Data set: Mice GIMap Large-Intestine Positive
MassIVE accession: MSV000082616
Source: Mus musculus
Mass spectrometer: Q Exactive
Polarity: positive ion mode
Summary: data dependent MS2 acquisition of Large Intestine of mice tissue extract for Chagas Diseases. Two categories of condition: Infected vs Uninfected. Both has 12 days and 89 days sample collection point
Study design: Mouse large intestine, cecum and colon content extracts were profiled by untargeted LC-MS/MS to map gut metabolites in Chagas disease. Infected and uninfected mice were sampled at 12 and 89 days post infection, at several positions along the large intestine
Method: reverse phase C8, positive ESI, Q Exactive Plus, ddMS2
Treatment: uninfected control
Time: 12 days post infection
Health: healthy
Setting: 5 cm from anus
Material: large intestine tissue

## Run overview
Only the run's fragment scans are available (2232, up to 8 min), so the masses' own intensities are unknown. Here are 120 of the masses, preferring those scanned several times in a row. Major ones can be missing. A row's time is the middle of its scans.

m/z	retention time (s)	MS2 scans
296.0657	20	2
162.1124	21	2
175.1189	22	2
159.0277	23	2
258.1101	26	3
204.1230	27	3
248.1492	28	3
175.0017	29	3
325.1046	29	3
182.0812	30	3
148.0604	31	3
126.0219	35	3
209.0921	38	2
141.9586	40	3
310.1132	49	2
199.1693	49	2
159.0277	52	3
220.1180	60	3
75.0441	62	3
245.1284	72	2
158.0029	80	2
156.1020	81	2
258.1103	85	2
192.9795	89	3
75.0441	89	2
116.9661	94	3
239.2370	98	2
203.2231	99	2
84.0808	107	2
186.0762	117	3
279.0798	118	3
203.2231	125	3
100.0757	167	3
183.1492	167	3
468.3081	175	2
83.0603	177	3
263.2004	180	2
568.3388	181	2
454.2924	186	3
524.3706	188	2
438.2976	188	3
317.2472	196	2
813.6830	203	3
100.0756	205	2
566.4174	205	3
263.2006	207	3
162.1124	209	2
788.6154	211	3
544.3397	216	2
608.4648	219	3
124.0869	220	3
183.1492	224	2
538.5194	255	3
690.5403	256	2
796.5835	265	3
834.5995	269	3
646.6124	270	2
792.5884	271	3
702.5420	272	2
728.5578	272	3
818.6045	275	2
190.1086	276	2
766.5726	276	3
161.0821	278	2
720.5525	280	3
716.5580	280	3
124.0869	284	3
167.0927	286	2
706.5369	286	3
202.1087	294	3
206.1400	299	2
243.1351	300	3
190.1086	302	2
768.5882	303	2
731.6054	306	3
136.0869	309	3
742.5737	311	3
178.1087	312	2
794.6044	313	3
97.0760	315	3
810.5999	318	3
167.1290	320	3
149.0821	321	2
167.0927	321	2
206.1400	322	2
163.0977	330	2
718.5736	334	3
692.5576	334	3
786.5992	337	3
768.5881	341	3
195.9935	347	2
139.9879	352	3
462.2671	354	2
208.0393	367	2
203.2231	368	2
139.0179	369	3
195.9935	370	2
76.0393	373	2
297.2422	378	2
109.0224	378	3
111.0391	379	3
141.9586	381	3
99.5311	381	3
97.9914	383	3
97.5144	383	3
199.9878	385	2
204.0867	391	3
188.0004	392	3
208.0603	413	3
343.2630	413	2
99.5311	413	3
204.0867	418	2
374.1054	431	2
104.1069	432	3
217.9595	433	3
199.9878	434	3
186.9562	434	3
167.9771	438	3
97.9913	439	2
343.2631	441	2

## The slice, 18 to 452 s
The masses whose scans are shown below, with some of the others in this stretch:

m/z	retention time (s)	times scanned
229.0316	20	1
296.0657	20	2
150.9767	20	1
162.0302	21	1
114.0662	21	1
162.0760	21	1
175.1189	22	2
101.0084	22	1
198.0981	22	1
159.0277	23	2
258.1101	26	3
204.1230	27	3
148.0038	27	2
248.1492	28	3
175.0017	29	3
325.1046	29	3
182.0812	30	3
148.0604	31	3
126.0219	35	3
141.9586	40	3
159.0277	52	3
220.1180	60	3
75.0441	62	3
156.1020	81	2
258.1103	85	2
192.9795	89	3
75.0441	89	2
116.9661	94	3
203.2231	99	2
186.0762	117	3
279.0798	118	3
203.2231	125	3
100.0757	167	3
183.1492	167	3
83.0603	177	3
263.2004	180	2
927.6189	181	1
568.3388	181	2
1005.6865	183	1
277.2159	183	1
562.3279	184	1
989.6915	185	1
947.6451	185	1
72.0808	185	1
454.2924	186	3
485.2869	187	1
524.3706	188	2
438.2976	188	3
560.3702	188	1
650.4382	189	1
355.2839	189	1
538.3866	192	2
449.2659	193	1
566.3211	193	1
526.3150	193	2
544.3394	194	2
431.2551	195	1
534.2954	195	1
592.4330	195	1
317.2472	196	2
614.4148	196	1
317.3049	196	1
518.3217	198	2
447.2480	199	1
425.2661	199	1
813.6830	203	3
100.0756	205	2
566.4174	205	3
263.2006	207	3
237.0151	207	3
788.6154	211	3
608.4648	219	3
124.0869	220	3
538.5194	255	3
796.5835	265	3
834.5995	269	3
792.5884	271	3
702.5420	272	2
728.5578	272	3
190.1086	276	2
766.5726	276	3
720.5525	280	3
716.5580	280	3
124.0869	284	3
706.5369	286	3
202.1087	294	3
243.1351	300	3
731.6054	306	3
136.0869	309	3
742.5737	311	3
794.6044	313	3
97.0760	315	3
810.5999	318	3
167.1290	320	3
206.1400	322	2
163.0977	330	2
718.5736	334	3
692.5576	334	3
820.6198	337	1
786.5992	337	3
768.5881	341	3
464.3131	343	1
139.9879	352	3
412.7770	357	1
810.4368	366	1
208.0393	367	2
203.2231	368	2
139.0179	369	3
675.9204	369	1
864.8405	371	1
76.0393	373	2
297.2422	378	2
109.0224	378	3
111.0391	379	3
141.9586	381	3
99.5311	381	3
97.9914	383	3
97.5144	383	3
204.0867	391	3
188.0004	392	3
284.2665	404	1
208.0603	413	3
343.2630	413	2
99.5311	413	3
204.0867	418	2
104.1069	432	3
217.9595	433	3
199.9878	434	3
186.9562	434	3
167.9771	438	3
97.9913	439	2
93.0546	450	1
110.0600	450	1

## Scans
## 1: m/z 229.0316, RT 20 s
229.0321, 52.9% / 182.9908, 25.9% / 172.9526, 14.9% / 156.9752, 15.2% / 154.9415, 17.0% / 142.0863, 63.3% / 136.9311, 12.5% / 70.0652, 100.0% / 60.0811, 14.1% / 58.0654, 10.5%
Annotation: Precursor loses C2H6O to 182.9908.

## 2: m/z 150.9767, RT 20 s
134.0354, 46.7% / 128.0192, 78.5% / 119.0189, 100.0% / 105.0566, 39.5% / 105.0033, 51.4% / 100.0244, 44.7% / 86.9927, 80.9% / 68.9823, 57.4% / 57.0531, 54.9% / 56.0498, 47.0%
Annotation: Unassigned.

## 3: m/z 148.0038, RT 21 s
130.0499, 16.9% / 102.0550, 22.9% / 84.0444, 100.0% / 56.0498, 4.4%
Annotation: The ion is C2H7NNaO3S+. Another ion of the same compound would help confirm this. Much of the strong signal is not assigned to this ion.

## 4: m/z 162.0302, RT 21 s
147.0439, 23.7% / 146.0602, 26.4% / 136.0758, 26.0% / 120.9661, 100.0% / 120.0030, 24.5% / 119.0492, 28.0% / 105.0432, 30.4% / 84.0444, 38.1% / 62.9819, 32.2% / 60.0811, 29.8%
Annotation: Small ions: 84.0444 C4H6NO+. Often a marker: 84.0444 (glutamate or glutamine fragment); isomers are possible.

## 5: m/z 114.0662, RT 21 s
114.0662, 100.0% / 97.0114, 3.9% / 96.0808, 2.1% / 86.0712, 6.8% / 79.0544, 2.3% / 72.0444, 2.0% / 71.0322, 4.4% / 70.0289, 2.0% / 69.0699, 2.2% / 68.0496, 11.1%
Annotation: The ion is C4H8N3O+.

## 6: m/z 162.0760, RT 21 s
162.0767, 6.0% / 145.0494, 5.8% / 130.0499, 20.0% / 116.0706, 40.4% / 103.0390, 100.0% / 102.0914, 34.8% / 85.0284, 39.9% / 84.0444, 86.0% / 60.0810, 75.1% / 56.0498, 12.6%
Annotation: Tentatively Glutamic acid gamma methyl ester, COC(=O)CCC(N)C(=O)O (C6H11NO4, [M+H]+).
Candidates for C6H11NO4 [M+H]+, with the chance of each: Glutamic acid gamma methyl ester, COC(=O)CCC(N)C(=O)O (0.68) | methyl glutamate, COC(=O)C(N)CCC(=O)O (0.03) | other (0.29)
Peak formulas, by exact mass: 56.0498 = C3H6N+ | 60.0810 = C3H10N+ | 84.0444 = C4H6NO+ loss of C2H6O3 | 85.0284 = C4H5O2+ loss of C2H7NO2 | 103.0390 = C4H7O3+ loss of C2H5NO | 116.0706 = C5H10NO2+ loss of CH2O2 | 130.0499 = C5H8NO3+ loss of CH4O | 145.0494 = C6H9O4+ loss of NH3 | 162.0767 = C6H12NO4+ precursor

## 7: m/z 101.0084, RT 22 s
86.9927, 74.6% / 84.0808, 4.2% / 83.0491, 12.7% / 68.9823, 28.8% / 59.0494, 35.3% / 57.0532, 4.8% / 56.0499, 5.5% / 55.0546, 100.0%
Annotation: Likely magnesium adduct ion: MgC2H5O3+. A better scan would help confirm this.

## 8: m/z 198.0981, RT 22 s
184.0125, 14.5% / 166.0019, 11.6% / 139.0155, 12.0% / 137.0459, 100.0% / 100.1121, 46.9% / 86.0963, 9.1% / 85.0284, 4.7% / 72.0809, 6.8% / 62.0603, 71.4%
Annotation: Small ions: 137.0459 C5H5N4O+, 62.0603 C2H8NO+.

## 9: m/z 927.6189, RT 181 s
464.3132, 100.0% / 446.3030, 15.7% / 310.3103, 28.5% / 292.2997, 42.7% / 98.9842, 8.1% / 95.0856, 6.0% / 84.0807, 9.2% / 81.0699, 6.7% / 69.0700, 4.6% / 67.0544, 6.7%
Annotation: Tentative composition C46H93N2O12P2+.
Peak formulas, by exact mass: 67.0544 = C5H7+ | 69.0700 = C5H9+ | 81.0699 = C6H9+ | 84.0807 = C5H10N+ | 95.0856 = C7H11+ | 98.9842 = H4O4P+ | 292.2997 = C20H38N+ | 310.3103 = C20H40NO+ | 446.3030 = C23H45NO5P+ | 464.3132 = C23H47NO6P+

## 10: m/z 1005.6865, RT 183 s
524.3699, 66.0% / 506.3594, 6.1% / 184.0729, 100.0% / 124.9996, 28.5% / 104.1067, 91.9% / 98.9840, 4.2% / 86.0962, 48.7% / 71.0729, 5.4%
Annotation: Small ions: 104.1067 C5H14NO+, 86.0962 C5H12N+. Often a marker: 104.1067 (choline); isomers are possible.

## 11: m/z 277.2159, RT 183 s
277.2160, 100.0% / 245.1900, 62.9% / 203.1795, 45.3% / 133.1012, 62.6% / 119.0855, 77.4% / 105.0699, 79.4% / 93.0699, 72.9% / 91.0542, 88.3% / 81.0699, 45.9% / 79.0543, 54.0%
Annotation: The ion is C18H29O2+. A better scan would help confirm this.
Peak formulas, by exact mass: 79.0543 = C6H7+ | 81.0699 = C6H9+ | 91.0542 = C7H7+ | 93.0699 = C7H9+ | 105.0699 = C8H9+ | 119.0855 = C9H11+ | 133.1012 = C10H13+ | 203.1795 = C15H23+ loss of C3H6O2 | 245.1900 = C17H25O+ loss of CH4O | 277.2160 = C18H29O2+ precursor

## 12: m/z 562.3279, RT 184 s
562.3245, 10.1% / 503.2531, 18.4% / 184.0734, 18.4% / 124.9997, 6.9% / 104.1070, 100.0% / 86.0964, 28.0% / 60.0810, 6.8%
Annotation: A weak lead: LPC 18:0, C26H54NO7P, [M+K]+.
Peak formulas, by exact mass: 60.0810 = C3H10N+ | 86.0964 = C5H12N+ | 104.1070 = C5H14NO+ | 503.2531 = C23H45KO7P+ loss of C3H9N | 562.3245 = C26H54KNO7P+ precursor

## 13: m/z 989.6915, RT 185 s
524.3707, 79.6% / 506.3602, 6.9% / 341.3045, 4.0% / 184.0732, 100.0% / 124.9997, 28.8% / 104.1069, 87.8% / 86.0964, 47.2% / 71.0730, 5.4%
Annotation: Small ions: 104.1069 C5H14NO+, 86.0964 C5H12N+. Often a marker: 104.1069 (choline); isomers are possible.

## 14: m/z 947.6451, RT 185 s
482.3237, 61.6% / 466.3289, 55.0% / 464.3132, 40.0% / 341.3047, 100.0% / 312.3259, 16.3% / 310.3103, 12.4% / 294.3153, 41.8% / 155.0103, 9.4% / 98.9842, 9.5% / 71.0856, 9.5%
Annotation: Small ions: 71.0856 C5H11+.

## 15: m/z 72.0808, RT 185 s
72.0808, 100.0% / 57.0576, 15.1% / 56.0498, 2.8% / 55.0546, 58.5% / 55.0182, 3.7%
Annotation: The ion is C4H10N+.
Peak formulas, by exact mass: 55.0546 = C4H7+ loss of NH3 | 56.0498 = C3H6N+ loss of CH4 | 72.0808 = C4H10N+ precursor

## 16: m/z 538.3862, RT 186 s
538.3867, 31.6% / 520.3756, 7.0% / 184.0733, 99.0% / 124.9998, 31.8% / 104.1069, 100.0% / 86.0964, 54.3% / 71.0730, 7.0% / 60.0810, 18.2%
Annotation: lysophosphatidylcholine; LPC 19:0; C27H56NO7P; [M+H]+. Branching and the place of the chain on the backbone are not determined.
Peak formulas, by exact mass: 60.0810 = C3H10N+ | 86.0964 = C5H12N+ | 104.1069 = C5H14NO+ | 124.9998 = C2H6O4P+ | 184.0733 = C5H15NO4P+ | 520.3756 = C27H55NO6P+ loss of H2O | 538.3867 = C27H57NO7P+ precursor

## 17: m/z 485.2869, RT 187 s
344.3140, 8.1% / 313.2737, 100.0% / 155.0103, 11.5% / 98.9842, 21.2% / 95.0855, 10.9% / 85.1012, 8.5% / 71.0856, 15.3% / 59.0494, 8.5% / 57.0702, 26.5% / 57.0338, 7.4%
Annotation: A weak lead: LPG 16:0, C22H45O9P, [M+H]+.
Peak formulas, by exact mass: 57.0338 = C3H5O+ | 57.0702 = C4H9+ | 59.0494 = C3H7O+ | 71.0856 = C5H11+ | 85.1012 = C6H13+ | 95.0855 = C7H11+ | 98.9842 = H4O4P+ | 155.0103 = C3H8O5P+ | 313.2737 = C19H37O3+

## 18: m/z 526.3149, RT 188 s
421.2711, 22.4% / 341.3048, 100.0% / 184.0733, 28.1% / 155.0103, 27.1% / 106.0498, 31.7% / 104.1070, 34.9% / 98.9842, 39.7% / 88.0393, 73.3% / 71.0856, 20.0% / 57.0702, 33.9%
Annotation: A weak lead: LPS 18:0, C24H48NO9P, [M+H]+.
Peak formulas, by exact mass: 57.0702 = C4H9+ | 71.0856 = C5H11+ | 88.0393 = C3H6NO2+ | 98.9842 = H4O4P+ | 104.1070 = C5H14NO+ | 106.0498 = C3H8NO3+ | 155.0103 = C3H8O5P+ | 184.0733 = C5H15NO4P+ | 341.3048 = C21H41O3+ | 421.2711 = C21H42O6P+

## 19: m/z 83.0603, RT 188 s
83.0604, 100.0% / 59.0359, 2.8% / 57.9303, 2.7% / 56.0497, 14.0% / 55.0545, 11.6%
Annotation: The ion is C4H7N2+. A better scan would help confirm this.

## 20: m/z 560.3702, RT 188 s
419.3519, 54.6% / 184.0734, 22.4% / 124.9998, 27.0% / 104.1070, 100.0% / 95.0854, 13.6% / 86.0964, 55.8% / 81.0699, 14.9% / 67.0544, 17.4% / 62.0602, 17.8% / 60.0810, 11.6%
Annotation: Comes out with scan 16, and the two masses fit one molecule, C27H56NO7P, as [M+H]+ there and [M+Na]+ here. That would make the ion C27H56NNaO7P+.
Peak formulas, by exact mass: 60.0810 = C3H10N+ | 62.0602 = C2H8NO+ | 67.0544 = C5H7+ | 81.0699 = C6H9+ | 86.0964 = C5H12N+ | 95.0854 = C7H11+ | 104.1070 = C5H14NO+

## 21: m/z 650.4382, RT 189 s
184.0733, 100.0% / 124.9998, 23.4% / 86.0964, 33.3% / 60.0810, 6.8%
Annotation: Probably PC 25:1;O, C33H65NO9P, as [M]+.
Peak formulas, by exact mass: 60.0810 = C3H10N+ | 86.0964 = C5H12N+ | 124.9998 = C2H6O4P+ | 184.0733 = C5H15NO4P+

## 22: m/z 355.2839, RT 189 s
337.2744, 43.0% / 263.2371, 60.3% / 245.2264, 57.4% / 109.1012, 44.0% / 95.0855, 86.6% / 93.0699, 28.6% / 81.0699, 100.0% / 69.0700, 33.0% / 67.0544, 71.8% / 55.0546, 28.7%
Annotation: Ion C21H39O4+, likely [M+H]+ of C21H38O4; structure open.
Peak formulas, by exact mass: 55.0546 = C4H7+ | 67.0544 = C5H7+ | 69.0700 = C5H9+ | 81.0699 = C6H9+ | 93.0699 = C7H9+ | 95.0855 = C7H11+ | 109.1012 = C8H13+ | 245.2264 = C18H29+ | 263.2371 = C18H31O+ loss of C3H8O3 | 337.2744 = C21H37O3+ loss of H2O

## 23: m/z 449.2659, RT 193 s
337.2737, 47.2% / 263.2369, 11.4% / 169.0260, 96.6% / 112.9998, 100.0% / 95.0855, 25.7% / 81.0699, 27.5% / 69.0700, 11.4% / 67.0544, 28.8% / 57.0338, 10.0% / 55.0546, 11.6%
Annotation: [M+H]+ of C22H41O7P; a weak lead is CCCCCC=CCC=CCCCCCCCC(=O)OCC(O)COP(=O)(O)OC or something close to it.
Peak formulas, by exact mass: 55.0546 = C4H7+ | 57.0338 = C3H5O+ | 67.0544 = C5H7+ | 69.0700 = C5H9+ | 81.0699 = C6H9+ | 95.0855 = C7H11+ | 112.9998 = CH6O4P+ | 169.0260 = C4H10O5P+ | 263.2369 = C18H31O+ | 337.2737 = C21H37O3+

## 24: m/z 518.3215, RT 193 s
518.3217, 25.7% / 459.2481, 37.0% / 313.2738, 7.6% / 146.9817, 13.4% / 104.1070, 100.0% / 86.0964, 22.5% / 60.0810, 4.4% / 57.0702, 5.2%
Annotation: C24H50NO7P, seen as [M+Na]+: LPC 16:0.
Peak formulas, by exact mass: 57.0702 = C4H9+ | 60.0810 = C3H10N+ | 86.0964 = C5H12N+ | 104.1070 = C5H14NO+ | 146.9817 = C2H5NaO4P+ | 313.2738 = C19H37O3+ | 459.2481 = C21H41NaO7P+ loss of C3H9N | 518.3217 = C24H50NNaO7P+ precursor

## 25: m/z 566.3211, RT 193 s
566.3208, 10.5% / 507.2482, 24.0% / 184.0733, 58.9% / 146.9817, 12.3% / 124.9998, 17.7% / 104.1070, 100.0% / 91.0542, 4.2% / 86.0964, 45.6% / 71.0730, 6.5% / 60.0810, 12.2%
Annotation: Ion C28H50NNaO7P+, likely [M+Na]+ of C28H50NO7P; structure open.
Peak formulas, by exact mass: 60.0810 = C3H10N+ | 86.0964 = C5H12N+ | 91.0542 = C7H7+ | 104.1070 = C5H14NO+ | 146.9817 = C2H5NaO4P+ | 507.2482 = C25H41NaO7P+ loss of C3H9N | 566.3208 = C28H50NNaO7P+ precursor

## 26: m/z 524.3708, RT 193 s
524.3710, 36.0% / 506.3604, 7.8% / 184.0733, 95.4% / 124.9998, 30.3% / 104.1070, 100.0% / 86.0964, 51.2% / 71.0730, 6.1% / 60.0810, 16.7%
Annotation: Elutes with scan 12, and together they fit one molecule, C26H54NO7P, as [M+K]+ there and [M+H]+ here. Fragments are those of a lysophosphatidylcholine. Mass fits LPC 18:0, C26H54NO7P, as [M+H]+.
Peak formulas, by exact mass: 60.0810 = C3H10N+ | 86.0964 = C5H12N+ | 104.1070 = C5H14NO+ | 124.9998 = C2H6O4P+ | 184.0733 = C5H15NO4P+ | 506.3604 = C26H53NO6P+ loss of H2O | 524.3710 = C26H55NO7P+ precursor

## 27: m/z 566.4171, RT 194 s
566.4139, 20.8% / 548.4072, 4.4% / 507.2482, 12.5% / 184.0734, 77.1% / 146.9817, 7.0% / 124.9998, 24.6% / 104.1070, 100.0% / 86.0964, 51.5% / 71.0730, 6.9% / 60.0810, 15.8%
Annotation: Probably LPC 21:0, C29H60NO7P, as [M+H]+.
Peak formulas, by exact mass: 60.0810 = C3H10N+ | 86.0964 = C5H12N+ | 104.1070 = C5H14NO+ | 124.9998 = C2H6O4P+ | 184.0734 = C5H15NO4P+ | 548.4072 = C29H59NO6P+ loss of H2O | 566.4139 = C29H61NO7P+ precursor

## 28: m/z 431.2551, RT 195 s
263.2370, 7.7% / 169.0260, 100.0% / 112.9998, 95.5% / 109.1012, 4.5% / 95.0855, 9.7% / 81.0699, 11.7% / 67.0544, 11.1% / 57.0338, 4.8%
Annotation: Tentative composition C22H40O6P+. Another ion of the same compound would help confirm this.
Peak formulas, by exact mass: 57.0338 = C3H5O+ | 67.0544 = C5H7+ | 81.0699 = C6H9+ | 95.0855 = C7H11+ | 109.1012 = C8H13+ | 112.9998 = CH6O4P+ | 169.0260 = C4H10O5P+ | 263.2370 = C18H31O+

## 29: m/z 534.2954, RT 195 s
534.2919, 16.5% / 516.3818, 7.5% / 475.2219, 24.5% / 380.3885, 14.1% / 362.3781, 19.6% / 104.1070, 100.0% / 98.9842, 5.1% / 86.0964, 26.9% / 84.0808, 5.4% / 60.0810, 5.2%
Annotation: Appears at about the same time as scan 24, and the two masses fit one molecule, C24H50NO7P, as [M+Na]+ there and [M+K]+ here. Probably LPC 16:0, C24H50NO7P, as [M+K]+. Another ion of the same compound would help confirm this.
Peak formulas, by exact mass: 60.0810 = C3H10N+ | 84.0808 = C5H10N+ | 86.0964 = C5H12N+ | 104.1070 = C5H14NO+ | 475.2219 = C21H41KO7P+ loss of C3H9N | 534.2919 = C24H50KNO7P+ precursor

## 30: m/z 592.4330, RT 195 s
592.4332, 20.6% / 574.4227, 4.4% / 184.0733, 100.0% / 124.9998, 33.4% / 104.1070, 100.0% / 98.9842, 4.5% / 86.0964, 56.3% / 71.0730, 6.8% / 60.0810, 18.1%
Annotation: LPC 23:1, C31H62NO7P, [M+H]+; lysophosphatidylcholine by its class-specific fragments.
Peak formulas, by exact mass: 60.0810 = C3H10N+ | 86.0964 = C5H12N+ | 98.9842 = H4O4P+ | 104.1070 = C5H14NO+ | 124.9998 = C2H6O4P+ | 184.0733 = C5H15NO4P+ | 574.4227 = C31H61NO6P+ loss of H2O | 592.4332 = C31H63NO7P+ precursor

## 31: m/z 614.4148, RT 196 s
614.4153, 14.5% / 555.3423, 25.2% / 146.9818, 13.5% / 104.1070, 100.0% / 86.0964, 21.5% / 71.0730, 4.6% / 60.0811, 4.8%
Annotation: Appears at about the same time as scan 30, and the two masses fit one molecule, C31H62NO7P, as [M+H]+ there and [M+Na]+ here. A weak lead: LPC 23:1, C31H62NO7P, [M+Na]+.
Peak formulas, by exact mass: 60.0811 = C3H10N+ | 86.0964 = C5H12N+ | 104.1070 = C5H14NO+ | 146.9818 = C2H5NaO4P+ | 555.3423 = C28H53NaO7P+ loss of C3H9N | 614.4153 = C31H62NNaO7P+ precursor

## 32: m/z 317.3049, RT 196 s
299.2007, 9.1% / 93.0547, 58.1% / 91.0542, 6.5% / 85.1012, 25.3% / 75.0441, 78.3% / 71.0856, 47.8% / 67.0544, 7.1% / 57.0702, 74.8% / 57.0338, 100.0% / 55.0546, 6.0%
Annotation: A weak lead: MG O-16:0, C19H40O3, [M+H]+.
Peak formulas, by exact mass: 55.0546 = C4H7+ | 57.0338 = C3H5O+ | 57.0702 = C4H9+ | 67.0544 = C5H7+ | 71.0856 = C5H11+ | 75.0441 = C3H7O2+ | 85.1012 = C6H13+ | 93.0547 = C3H9O3+

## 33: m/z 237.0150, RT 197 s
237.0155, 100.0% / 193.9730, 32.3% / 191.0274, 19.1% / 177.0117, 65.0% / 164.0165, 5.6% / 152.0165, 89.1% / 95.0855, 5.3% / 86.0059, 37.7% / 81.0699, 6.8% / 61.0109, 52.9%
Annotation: Tentatively 2-(4,5-dihydro-1,3-thiazol-2-yl)-1,3-benzothiazol-6-ol, Oc1ccc2nc(C3=NCCS3)sc2c1 (C10H8N2OS2, [M+H]+).
Candidates for C10H8N2OS2 [M+H]+, with the chance of each: 2-(4,5-dihydro-1,3-thiazol-2-yl)-1,3-benzothiazol-6-ol, Oc1ccc2nc(C3=NCCS3)sc2c1 (0.52) | 2-(4,5-dihydro-1,3-thiazol-2-yl)-1,2-benzothiazol-3-one, O=c1c2ccccc2sn1C1=NCCS1 (0.04) | 2-(4,5-dihydro-1,3-thiazol-2-yl)-1,3-benzothiazol-4-ol, Oc1cccc2sc(C3=NCCS3)nc12 (0.04) | other (0.40)
Peak formulas, by exact mass: 61.0109 = C2H5S+ | 86.0059 = C3H4NS+ | 152.0165 = C7H6NOS+ loss of C3H3NS | 164.0165 = C8H6NOS+ loss of C2H3NS | 177.0117 = C8H5N2OS+ loss of C2H4S | 191.0274 = C9H7N2OS+ loss of CH2S | 237.0155 = C10H9N2OS2+ precursor

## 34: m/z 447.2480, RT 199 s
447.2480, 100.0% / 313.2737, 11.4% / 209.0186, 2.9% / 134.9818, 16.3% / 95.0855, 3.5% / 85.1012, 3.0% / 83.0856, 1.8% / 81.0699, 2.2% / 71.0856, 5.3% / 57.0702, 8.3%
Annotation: [M+Na]+ of C20H41O7P; a weak lead is CCCCCCCCCCCCCCCC(=O)OCC(O)COP(=O)(O)OC or something close to it. Likely class: Glycerophospholipids.
Peak formulas, by exact mass: 57.0702 = C4H9+ | 71.0856 = C5H11+ | 81.0699 = C6H9+ | 83.0856 = C6H11+ | 85.1012 = C6H13+ | 95.0855 = C7H11+ | 134.9818 = CH5NaO4P+ | 209.0186 = C4H11NaO6P+ | 313.2737 = C19H37O3+ | 447.2480 = C20H41NaO7P+ precursor

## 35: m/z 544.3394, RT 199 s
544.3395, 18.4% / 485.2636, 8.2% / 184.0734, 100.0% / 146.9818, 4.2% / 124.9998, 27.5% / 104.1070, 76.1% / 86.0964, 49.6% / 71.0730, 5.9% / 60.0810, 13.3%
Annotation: Appears at about the same time as scan 25, and the two masses fit one molecule, C28H50NO7P, as [M+Na]+ there and [M+H]+ here. A weak lead: LPC 20:4, C28H50NO7P, [M+H]+.
Peak formulas, by exact mass: 60.0810 = C3H10N+ | 86.0964 = C5H12N+ | 104.1070 = C5H14NO+ | 124.9998 = C2H6O4P+ | 184.0734 = C5H15NO4P+ | 544.3395 = C28H51NO7P+ precursor

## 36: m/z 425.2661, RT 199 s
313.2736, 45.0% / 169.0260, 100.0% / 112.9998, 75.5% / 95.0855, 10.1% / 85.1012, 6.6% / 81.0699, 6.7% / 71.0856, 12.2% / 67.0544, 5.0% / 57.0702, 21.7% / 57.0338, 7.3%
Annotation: Appears at about the same time as scan 34, and the two masses fit one molecule, C20H41O7P, as [M+Na]+ there and [M+H]+ here. [M+H]+ of C20H41O7P; a weak lead is CCCCCCCCCCCCCCCC(=O)OCC(O)COP(=O)(O)OC or something close to it.
Peak formulas, by exact mass: 57.0338 = C3H5O+ | 57.0702 = C4H9+ | 67.0544 = C5H7+ | 71.0856 = C5H11+ | 81.0699 = C6H9+ | 85.1012 = C6H13+ | 95.0855 = C7H11+ | 112.9998 = CH6O4P+ | 169.0260 = C4H10O5P+ | 313.2736 = C19H37O3+

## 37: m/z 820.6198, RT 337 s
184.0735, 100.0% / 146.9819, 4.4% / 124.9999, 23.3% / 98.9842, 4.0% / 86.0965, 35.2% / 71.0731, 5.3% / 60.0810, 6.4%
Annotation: Probably PC O-40:6, C48H86NO7P, as [M+H]+.
Peak formulas, by exact mass: 60.0810 = C3H10N+ | 86.0965 = C5H12N+ | 98.9842 = H4O4P+ | 124.9999 = C2H6O4P+ | 184.0735 = C5H15NO4P+

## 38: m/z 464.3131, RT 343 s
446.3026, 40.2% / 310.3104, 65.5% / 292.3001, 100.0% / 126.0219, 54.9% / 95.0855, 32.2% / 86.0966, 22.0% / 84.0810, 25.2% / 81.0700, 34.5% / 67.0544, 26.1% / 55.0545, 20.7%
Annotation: Precursor loses H2O to 446.3026. Small ions: 95.0855 C7H11+, 86.0966 C5H12N+, 84.0810 C5H10N+, 81.0700 C6H9+, 67.0544 C5H7+, 55.0545 C4H7+. Often a marker: 86.0966 (leucine or isoleucine immonium), 84.0810 (lysine or pipecolate immonium); isomers are possible.

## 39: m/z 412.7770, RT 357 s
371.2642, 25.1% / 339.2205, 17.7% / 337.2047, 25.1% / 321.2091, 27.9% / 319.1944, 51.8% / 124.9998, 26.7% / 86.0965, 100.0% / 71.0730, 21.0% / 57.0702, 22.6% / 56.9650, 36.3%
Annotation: Small ions: 86.0965 C5H12N+, 57.0702 C4H9+.

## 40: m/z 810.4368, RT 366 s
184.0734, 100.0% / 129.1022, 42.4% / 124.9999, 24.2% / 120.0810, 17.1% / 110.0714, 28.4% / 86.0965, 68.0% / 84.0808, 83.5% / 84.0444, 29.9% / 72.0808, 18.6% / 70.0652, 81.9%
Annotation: Small ions: 129.1022 C6H13N2O+, 120.0810 C8H10N+, 110.0714 C5H8N3+, 86.0965 C5H12N+, 84.0808 C5H10N+, 84.0444 C4H6NO+, 72.0808 C4H10N+, 70.0652 C4H8N+. Often a marker: 120.0810 (phenylalanine immonium), 110.0714 (histidine immonium), 84.0808 (lysine or pipecolate immonium); isomers are possible.

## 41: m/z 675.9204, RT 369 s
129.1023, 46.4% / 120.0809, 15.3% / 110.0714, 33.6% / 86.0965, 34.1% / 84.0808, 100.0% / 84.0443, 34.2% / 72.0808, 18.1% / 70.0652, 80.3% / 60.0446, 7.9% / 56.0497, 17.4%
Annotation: Small ions: 129.1023 C6H13N2O+, 120.0809 C8H10N+, 110.0714 C5H8N3+, 86.0965 C5H12N+, 84.0808 C5H10N+, 84.0443 C4H6NO+, 72.0808 C4H10N+, 70.0652 C4H8N+, 60.0446 C2H6NO+, 56.0497 C3H6N+. Often a marker: 120.0809 (phenylalanine immonium), 110.0714 (histidine immonium), 86.0965 (leucine or isoleucine immonium); isomers are possible.

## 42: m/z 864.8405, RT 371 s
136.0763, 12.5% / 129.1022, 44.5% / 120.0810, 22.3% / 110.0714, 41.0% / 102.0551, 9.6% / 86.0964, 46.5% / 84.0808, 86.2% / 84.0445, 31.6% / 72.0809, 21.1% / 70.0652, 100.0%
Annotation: Small ions: 136.0763 C8H10NO+, 129.1022 C6H13N2O+, 120.0810 C8H10N+, 110.0714 C5H8N3+, 102.0551 C4H8NO2+, 86.0964 C5H12N+, 84.0808 C5H10N+, 84.0445 C4H6NO+, 72.0809 C4H10N+, 70.0652 C4H8N+. Often a marker: 120.0810 (phenylalanine immonium), 110.0714 (histidine immonium), 86.0964 (leucine or isoleucine immonium); isomers are possible.

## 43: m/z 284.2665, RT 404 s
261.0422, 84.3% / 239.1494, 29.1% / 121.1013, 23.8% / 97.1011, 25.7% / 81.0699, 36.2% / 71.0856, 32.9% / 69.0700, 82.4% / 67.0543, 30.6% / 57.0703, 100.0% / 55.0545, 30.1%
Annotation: Probably FA 18:1, C18H34O2, as [M+H]+. The selected precursor is its M+1 isotope peak.

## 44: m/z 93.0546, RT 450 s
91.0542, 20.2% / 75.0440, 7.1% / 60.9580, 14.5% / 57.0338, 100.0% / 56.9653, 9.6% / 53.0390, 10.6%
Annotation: [M+H]+ of C3H8O3; a weak lead is Glycerol, OCC(O)CO or something close to it.
Candidates for C3H8O3 [M+H]+, with the chance of each: Glycerol, OCC(O)CO (0.49) | other (0.51)
Peak formulas, by exact mass: 57.0338 = C3H5O+ loss of 2 H2O | 75.0440 = C3H7O2+ loss of H2O

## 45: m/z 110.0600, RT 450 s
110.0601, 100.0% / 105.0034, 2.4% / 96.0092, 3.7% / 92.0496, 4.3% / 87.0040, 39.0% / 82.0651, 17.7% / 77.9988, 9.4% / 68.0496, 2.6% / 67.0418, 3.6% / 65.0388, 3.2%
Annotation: Tentative composition C6H8NO+.

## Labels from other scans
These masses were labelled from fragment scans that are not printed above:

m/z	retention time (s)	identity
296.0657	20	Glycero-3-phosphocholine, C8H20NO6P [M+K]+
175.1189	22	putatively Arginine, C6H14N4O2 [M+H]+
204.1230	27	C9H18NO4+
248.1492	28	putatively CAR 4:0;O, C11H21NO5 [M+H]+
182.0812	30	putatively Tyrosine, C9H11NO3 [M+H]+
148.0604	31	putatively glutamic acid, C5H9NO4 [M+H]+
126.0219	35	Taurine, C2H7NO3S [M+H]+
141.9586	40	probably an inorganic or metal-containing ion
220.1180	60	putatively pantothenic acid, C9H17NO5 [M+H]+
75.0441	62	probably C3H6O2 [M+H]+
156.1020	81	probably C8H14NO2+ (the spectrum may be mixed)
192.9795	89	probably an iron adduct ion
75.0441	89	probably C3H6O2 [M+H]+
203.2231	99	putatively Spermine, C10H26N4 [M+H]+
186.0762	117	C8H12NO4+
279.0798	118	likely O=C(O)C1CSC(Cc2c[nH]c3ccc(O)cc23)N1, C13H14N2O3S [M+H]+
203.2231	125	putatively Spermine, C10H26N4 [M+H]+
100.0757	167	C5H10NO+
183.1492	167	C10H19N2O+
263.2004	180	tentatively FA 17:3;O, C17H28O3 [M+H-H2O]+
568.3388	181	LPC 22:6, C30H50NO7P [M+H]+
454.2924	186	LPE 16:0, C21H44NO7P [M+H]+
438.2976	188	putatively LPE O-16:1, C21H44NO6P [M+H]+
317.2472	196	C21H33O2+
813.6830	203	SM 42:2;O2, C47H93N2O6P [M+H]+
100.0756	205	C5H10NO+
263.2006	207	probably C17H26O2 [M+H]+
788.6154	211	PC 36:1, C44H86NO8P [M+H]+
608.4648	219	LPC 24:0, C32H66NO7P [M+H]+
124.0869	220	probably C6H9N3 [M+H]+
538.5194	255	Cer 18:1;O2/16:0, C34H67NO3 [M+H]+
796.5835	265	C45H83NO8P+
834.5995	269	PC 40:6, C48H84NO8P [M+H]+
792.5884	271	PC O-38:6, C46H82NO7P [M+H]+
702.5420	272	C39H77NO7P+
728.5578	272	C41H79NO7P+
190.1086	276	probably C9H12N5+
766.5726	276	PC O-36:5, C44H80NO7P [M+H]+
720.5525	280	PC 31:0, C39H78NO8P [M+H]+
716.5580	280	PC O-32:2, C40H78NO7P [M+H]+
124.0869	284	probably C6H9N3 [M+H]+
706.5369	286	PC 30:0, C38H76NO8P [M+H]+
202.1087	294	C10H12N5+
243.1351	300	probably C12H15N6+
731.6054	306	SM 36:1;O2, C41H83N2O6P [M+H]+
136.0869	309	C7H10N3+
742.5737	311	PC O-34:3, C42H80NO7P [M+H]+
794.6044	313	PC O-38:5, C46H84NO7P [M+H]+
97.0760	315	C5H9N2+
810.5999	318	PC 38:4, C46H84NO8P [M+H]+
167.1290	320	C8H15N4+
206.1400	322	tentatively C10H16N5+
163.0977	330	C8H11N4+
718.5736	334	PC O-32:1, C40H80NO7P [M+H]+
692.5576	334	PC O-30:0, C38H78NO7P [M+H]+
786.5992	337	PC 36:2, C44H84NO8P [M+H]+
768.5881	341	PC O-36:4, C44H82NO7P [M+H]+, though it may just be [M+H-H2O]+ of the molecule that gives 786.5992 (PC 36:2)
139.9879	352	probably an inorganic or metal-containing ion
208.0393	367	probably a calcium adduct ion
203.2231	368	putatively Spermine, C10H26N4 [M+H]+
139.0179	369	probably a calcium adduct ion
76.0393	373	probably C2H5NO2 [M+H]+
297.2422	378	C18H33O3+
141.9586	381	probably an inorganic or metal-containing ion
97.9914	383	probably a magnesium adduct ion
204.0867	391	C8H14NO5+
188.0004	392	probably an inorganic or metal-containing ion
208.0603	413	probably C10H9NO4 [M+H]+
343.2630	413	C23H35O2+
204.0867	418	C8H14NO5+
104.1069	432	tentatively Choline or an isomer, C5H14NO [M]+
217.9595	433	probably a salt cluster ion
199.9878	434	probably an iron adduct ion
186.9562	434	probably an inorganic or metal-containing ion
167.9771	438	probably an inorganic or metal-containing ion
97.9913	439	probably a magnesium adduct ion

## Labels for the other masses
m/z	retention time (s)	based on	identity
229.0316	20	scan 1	unknown
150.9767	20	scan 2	unknown
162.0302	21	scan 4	unknown
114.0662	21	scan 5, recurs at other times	probably C4H8N3O+ (perhaps background, or a peak's tail)
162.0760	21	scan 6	tentatively Glutamic acid gamma methyl ester, C6H11NO4 [M+H]+
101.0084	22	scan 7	probably a magnesium adduct ion
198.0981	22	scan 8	unknown
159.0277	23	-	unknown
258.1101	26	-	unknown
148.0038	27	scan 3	probably C2H7NNaO3S+ (the spectrum may be mixed)
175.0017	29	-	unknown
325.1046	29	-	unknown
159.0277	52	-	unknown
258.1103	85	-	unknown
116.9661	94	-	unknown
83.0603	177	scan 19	probably C4H7N2+
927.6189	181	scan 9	tentatively C46H93N2O12P2+
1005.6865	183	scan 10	unknown
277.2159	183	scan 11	probably C18H29O2+
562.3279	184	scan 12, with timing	probably [M+K]+ of the molecule that gives 524.3706 (LPC 18:0)
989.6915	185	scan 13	unknown
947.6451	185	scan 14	unknown
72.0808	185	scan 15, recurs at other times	C4H10N+ (perhaps background, or a peak's tail)
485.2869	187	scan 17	tentatively LPG 16:0, C22H45O9P [M+H]+
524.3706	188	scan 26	LPC 18:0, C26H54NO7P [M+H]+
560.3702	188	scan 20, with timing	probably [M+Na]+ of the molecule that gives 538.3866 (LPC 19:0)
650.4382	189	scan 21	likely PC 25:1;O, C33H65NO9P [M]+
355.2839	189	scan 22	probably C21H38O4 [M+H]+
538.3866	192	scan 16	LPC 19:0, C27H56NO7P [M+H]+
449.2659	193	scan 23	tentatively CCCCCC=CCC=CCCCCCCCC(=O)OCC(O)COP(=O)(O)OC or an isomer, C22H41O7P [M+H]+
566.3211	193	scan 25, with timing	probably [M+Na]+ of the molecule that gives 544.3394 (tentatively LPC 20:4)
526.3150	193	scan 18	tentatively LPS 18:0, C24H48NO9P [M+H]+
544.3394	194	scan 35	tentatively LPC 20:4, C28H50NO7P [M+H]+
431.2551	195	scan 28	tentatively C22H40O6P+
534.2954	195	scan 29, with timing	probably [M+K]+ of the molecule that gives 518.3217 (putatively LPC 16:0)
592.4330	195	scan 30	LPC 23:1, C31H62NO7P [M+H]+
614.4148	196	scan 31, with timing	probably [M+Na]+ of the molecule that gives 592.4330 (LPC 23:1)
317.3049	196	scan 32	tentatively MG O-16:0, C19H40O3 [M+H]+
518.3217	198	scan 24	putatively LPC 16:0, C24H50NO7P [M+Na]+
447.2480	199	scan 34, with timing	probably [M+Na]+ of the molecule that gives 425.2661 (tentatively CCCCCCCCCCCCCCCC(=O)OCC(O)COP(=O)(O)OC or an isomer)
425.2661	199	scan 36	tentatively CCCCCCCCCCCCCCCC(=O)OCC(O)COP(=O)(O)OC or an isomer, C20H41O7P [M+H]+
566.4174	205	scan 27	likely LPC 21:0, C29H60NO7P [M+H]+
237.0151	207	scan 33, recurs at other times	tentatively 2-(4,5-dihydro-1,3-thiazol-2-yl)-1,3-benzothiazol-6-ol, C10H8N2OS2 [M+H]+ (perhaps background, or a peak's tail)
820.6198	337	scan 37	likely PC O-40:6, C48H86NO7P [M+H]+
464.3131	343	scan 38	unknown
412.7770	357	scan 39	unknown
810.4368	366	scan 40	unknown
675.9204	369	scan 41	unknown
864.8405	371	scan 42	unknown
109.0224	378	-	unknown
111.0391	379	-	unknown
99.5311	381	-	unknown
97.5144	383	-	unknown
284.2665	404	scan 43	perhaps an isotope peak of C18H35O2+
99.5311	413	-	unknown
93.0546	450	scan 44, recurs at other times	tentatively Glycerol or an isomer, C3H8O3 [M+H]+ (perhaps background, or a peak's tail)
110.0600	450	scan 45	tentatively C6H8NO+

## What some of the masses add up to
- At 188 s, 2 masses probably come from one molecule, LPC 18:0 (C26H54NO7P): 524.3706 [M+H]+ and 562.3279 [M+K]+.
- At 192 s, 2 masses probably come from one molecule, LPC 19:0 (C27H56NO7P): 538.3866 [M+H]+ and 560.3702 [M+Na]+.
- At 194 s, 2 masses probably come from one molecule, tentatively LPC 20:4 (C28H50NO7P): 544.3394 [M+H]+ and 566.3211 [M+Na]+.
- At 195 s, 2 masses probably come from one molecule, LPC 23:1 (C31H62NO7P): 592.4330 [M+H]+ and 614.4148 [M+Na]+.
- At 198 s, 2 masses probably come from one molecule, putatively LPC 16:0 (C24H50NO7P): 518.3217 [M+Na]+ and 534.2954 [M+K]+.
- At 199 s, 2 masses probably come from one molecule, tentatively CCCCCCCCCCCCCCCC(=O)OCC(O)COP(=O)(O)OC or an isomer (C20H41O7P): 425.2661 [M+H]+ and 447.2480 [M+Na]+.